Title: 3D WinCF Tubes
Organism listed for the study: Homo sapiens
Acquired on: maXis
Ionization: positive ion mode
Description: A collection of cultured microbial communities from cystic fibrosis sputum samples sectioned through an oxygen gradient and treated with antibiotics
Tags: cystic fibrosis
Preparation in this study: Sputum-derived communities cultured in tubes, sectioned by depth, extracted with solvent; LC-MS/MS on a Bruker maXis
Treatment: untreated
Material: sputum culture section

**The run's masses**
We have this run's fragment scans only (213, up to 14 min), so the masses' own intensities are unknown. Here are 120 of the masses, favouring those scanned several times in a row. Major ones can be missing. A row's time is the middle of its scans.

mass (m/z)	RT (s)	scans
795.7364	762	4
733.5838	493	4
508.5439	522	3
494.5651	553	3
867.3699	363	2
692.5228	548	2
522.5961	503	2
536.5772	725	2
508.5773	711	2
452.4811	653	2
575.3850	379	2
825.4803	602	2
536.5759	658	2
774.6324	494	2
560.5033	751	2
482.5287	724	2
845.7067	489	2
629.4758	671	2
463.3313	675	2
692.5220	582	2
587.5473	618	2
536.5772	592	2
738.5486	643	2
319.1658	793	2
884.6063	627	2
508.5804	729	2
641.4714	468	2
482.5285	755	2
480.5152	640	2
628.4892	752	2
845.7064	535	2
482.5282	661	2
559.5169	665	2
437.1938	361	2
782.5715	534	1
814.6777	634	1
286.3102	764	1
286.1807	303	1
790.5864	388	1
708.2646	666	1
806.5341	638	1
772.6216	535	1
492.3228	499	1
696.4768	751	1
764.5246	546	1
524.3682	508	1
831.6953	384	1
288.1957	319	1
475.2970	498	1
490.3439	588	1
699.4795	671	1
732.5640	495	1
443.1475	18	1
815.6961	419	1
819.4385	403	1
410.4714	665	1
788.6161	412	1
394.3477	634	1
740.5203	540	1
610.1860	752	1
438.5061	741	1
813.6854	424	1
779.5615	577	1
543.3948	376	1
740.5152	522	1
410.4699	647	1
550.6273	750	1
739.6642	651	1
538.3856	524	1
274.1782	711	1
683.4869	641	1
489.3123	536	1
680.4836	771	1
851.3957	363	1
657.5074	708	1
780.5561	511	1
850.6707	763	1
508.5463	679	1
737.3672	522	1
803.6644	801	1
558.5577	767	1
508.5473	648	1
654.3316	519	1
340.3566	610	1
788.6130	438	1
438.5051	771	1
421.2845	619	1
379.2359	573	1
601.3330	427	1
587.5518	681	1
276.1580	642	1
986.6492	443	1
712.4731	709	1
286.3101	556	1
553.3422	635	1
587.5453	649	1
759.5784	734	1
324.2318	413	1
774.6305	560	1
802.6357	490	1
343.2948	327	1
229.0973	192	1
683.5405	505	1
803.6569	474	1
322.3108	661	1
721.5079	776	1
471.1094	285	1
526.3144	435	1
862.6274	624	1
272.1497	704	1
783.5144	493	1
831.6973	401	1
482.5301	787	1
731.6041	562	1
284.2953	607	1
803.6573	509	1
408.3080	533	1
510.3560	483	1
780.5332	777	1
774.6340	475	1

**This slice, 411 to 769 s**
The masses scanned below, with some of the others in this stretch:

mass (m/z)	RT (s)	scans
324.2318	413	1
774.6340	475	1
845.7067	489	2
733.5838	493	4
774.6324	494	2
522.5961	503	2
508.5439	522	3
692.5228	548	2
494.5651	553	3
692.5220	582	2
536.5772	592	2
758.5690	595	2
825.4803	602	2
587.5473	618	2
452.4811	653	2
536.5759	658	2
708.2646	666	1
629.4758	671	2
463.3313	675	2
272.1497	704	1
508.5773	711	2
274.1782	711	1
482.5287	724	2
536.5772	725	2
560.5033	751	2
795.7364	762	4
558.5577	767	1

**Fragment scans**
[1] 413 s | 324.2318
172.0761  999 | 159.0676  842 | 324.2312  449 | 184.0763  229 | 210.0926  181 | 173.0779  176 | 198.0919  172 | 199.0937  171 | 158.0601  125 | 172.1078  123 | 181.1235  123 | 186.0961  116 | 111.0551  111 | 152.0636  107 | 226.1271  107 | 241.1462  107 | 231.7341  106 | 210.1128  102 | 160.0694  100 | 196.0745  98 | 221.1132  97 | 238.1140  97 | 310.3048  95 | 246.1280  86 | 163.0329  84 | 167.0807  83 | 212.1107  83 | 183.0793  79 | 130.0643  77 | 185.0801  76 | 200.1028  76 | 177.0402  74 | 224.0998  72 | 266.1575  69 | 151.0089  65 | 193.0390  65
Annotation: Best ion formula, uncertain: C22H30NO+. Estimated probability 0.81. Likely class: Quinolines and derivatives.
Fragment ions: 324.2312: C22H30NO+ precursor | 198.0919: C13H12NO+ loss of C9H18 | 196.0745: C13H10NO+ loss of C9H20 | 183.0793: C13H11O+ loss of C9H19N | 172.0761: C11H10NO+ loss of C11H20 | 158.0601: C10H8NO+ loss of C12H22 | 130.0643: C9H8N+ loss of C13H22O

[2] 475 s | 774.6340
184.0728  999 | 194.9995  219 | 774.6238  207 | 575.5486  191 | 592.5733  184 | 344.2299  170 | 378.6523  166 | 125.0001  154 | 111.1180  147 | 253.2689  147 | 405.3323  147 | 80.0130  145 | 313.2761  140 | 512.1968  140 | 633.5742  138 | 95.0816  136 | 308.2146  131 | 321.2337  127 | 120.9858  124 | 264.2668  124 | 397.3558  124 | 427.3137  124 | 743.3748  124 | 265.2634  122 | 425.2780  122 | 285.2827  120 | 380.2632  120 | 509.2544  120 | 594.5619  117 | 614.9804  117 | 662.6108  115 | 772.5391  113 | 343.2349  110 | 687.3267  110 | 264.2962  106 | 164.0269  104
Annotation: [M+H]+ of PC O-36:1, C44H88NO7P (rule-based lipid annotation).
Fragment ions: 594.5619: C41H72NO+ | 427.3137: C21H48O6P+ | 425.2780: C24H42O4P+ | 405.3323: C26H45O3+ | 264.2668: C18H34N+ | 125.0001: C2H6O4P+ | 80.0130: C4H2NO+

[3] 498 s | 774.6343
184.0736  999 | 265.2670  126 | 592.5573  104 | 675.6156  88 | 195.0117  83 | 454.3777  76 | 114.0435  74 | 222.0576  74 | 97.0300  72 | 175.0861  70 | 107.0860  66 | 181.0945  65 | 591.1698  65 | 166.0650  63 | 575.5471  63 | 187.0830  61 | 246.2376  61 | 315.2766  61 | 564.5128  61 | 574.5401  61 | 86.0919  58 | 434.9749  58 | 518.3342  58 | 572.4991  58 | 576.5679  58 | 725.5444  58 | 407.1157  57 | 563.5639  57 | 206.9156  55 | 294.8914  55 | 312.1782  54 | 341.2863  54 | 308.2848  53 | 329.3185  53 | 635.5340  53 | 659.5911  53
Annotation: ether phosphatidylcholine; PC O-36:1; C44H88NO7P; [M+H]+.
Fragment ions: 635.5340: C36H76O6P+ loss of C8H13NO | 576.5679: C38H74NO2+ loss of C6H15O5P | 575.5471: C35H76O3P+ loss of C9H13NO4 | 564.5128: C32H71NO4P+ | 329.3185: C24H41+ | 166.0650: C12H8N+ | 107.0860: C8H11+

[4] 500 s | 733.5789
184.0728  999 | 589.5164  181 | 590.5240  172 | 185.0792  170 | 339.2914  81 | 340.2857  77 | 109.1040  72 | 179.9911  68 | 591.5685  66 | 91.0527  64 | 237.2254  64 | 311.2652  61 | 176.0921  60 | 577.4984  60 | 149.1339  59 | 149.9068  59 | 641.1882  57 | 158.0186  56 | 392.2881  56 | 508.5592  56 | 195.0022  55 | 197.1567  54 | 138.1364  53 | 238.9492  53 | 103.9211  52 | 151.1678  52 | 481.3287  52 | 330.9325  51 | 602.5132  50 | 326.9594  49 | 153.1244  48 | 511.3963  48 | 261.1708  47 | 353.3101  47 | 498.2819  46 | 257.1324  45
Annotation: Tentatively the lipid PC O-32:2 (C40H78NO7P, [M+NH4]+). This scan alone may not settle the call. Estimated probability 0.60.
Fragment ions: 602.5132: C38H68NO4+ | 590.5240: C34H73NO4P+ loss of C6H9NO3 | 481.3287: C24H50O7P+ | 392.2881: C20H43NO4P+ | 185.0792: C9H13O4+ | 176.0921: C7H14NO4+ | 91.0527: C7H7+

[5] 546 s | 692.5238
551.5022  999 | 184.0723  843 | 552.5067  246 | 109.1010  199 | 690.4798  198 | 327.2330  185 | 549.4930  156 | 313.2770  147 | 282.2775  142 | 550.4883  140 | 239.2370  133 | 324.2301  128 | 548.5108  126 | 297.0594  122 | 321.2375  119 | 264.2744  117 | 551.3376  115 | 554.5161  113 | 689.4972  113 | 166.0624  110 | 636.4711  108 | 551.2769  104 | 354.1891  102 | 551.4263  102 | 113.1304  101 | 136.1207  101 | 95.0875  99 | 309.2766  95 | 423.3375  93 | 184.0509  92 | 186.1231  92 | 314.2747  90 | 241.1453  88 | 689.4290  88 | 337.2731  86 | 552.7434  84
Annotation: The ion is C37H75NO8P+. Estimated probability 1.00. Likely class: Glycerophospholipids.
Fragment ions: 551.5022: C35H67O4+ loss of C2H8NO4P | 548.5108: C32H71NO3P+ loss of C5H4O5 | 337.2731: C21H37O3+ | 327.2330: C22H31O2+ | 309.2766: C20H37O2+ | 282.2775: C18H36NO+ | 239.2370: C16H31O+ | 166.0624: C5H13NO3P+ | 109.1010: C8H13+

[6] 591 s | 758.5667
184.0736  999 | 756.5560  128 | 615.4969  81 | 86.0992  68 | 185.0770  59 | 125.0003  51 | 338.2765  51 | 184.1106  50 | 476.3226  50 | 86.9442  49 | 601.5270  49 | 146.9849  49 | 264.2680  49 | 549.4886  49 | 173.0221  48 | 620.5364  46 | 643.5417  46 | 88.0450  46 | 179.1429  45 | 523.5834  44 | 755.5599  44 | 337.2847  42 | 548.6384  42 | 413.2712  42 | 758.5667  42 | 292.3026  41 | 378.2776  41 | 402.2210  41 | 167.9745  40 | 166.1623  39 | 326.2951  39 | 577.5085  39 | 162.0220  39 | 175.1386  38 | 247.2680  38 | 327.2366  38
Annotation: Ion C42H81NO8P+, likely [M+H]+ of C42H80NO8P; structure open. Estimated probability 0.98. Likely class: Glycerophospholipids.
Fragment ions: 758.5667: C42H81NO8P+ precursor | 643.5417: C38H76O5P+ loss of C4H5NO3 | 620.5364: C35H75NO5P+ loss of C7H6O3 | 615.4969: C39H67O5+ | 601.5270: C36H74O4P+ loss of C6H7NO4 | 549.4886: C35H65O4+ | 523.5834: C36H75O+ | 337.2847: C18H42O3P+ | 264.2680: C18H34N+ | 179.1429: C12H19O+ | 146.9849: C4H4O4P+ | 125.0003: C2H6O4P+

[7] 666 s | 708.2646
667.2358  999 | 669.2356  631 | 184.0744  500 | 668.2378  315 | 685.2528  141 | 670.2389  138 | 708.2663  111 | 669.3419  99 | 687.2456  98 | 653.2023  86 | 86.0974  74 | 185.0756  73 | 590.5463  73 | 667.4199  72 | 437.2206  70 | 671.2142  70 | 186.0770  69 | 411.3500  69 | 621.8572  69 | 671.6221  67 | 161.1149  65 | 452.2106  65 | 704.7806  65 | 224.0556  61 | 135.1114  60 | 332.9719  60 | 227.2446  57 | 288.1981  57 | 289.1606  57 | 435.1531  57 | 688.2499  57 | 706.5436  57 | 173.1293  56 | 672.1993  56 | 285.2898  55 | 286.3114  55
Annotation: By mass alone: 135.1114 C5H15N2O2+, 86.0974 C5H12N+. No formula scored well. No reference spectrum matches.

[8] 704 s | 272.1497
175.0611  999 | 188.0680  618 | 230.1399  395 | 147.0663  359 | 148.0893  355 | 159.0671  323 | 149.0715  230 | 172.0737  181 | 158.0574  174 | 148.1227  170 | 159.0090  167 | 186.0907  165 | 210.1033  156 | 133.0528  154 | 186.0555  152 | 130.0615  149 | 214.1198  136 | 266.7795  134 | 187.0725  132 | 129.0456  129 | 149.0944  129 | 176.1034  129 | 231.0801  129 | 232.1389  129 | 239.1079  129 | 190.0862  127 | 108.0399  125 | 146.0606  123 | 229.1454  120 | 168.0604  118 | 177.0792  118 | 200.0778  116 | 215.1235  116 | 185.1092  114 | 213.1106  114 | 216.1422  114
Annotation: Mass differences fit C2H2O to 230.1399. Tentative formulas, best first: C13H22NO5+ 0.53. Assuming C13H22NO5+: fragments: 230.1399 C11H20NO4+, 213.1106 C11H17O4+, 190.0862 C11H12NO2+, 186.0907 C12H12NO+, 172.0737 C11H10NO+, 146.0606 C9H8NO+. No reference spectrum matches.

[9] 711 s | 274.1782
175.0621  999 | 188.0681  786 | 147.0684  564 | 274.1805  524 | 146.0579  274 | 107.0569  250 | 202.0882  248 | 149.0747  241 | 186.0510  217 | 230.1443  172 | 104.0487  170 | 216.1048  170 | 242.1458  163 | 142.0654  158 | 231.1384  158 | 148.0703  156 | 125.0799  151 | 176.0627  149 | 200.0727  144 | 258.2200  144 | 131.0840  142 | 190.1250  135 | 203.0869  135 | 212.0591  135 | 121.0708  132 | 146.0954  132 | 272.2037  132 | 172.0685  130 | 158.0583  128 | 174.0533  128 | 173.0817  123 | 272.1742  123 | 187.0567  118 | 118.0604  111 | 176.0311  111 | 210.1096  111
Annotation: Best ion formula, uncertain: C17H24NO2+. Much of the strong signal is not assigned to this ion.

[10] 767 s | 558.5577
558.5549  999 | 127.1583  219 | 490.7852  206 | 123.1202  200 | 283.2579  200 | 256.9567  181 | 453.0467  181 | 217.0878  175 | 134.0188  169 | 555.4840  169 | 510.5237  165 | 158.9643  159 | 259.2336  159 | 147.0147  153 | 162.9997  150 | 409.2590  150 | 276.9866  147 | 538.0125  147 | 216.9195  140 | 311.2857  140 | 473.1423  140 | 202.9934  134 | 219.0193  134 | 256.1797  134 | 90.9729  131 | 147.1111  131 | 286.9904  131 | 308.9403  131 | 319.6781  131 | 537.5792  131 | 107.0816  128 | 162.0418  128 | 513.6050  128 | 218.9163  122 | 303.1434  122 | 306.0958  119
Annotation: Best ion formula, uncertain: C36H73NNaO+. This ion alone may not settle the call. Much of the strong signal is not assigned to this ion.

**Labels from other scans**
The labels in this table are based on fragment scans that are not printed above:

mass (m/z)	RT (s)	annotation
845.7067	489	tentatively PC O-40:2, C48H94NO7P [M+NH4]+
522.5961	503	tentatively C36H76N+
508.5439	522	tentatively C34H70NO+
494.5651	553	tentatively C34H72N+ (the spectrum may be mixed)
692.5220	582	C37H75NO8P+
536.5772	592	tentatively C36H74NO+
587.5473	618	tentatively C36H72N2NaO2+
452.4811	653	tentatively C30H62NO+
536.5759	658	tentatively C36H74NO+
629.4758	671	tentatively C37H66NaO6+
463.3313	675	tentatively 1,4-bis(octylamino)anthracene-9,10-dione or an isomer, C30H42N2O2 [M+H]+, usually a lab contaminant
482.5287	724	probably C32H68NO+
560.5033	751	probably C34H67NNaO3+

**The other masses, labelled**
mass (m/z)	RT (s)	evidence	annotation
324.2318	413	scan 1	tentatively C22H30NO+
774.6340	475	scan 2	PC O-36:1, C44H88NO7P [M+H]+
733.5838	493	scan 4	tentatively PC O-32:2, C40H78NO7P [M+NH4]+
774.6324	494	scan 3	PC O-36:1, C44H88NO7P [M+H]+
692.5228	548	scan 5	C37H75NO8P+
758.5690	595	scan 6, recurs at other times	probably C42H80NO8P [M+H]+ (perhaps background, or a peak's tail)
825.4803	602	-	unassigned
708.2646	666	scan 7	unassigned
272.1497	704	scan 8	unassigned
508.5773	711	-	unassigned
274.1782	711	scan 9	tentatively C17H24NO2+ (the spectrum may be mixed)
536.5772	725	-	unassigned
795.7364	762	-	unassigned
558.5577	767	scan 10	tentatively C36H73NNaO+ (the spectrum may be mixed)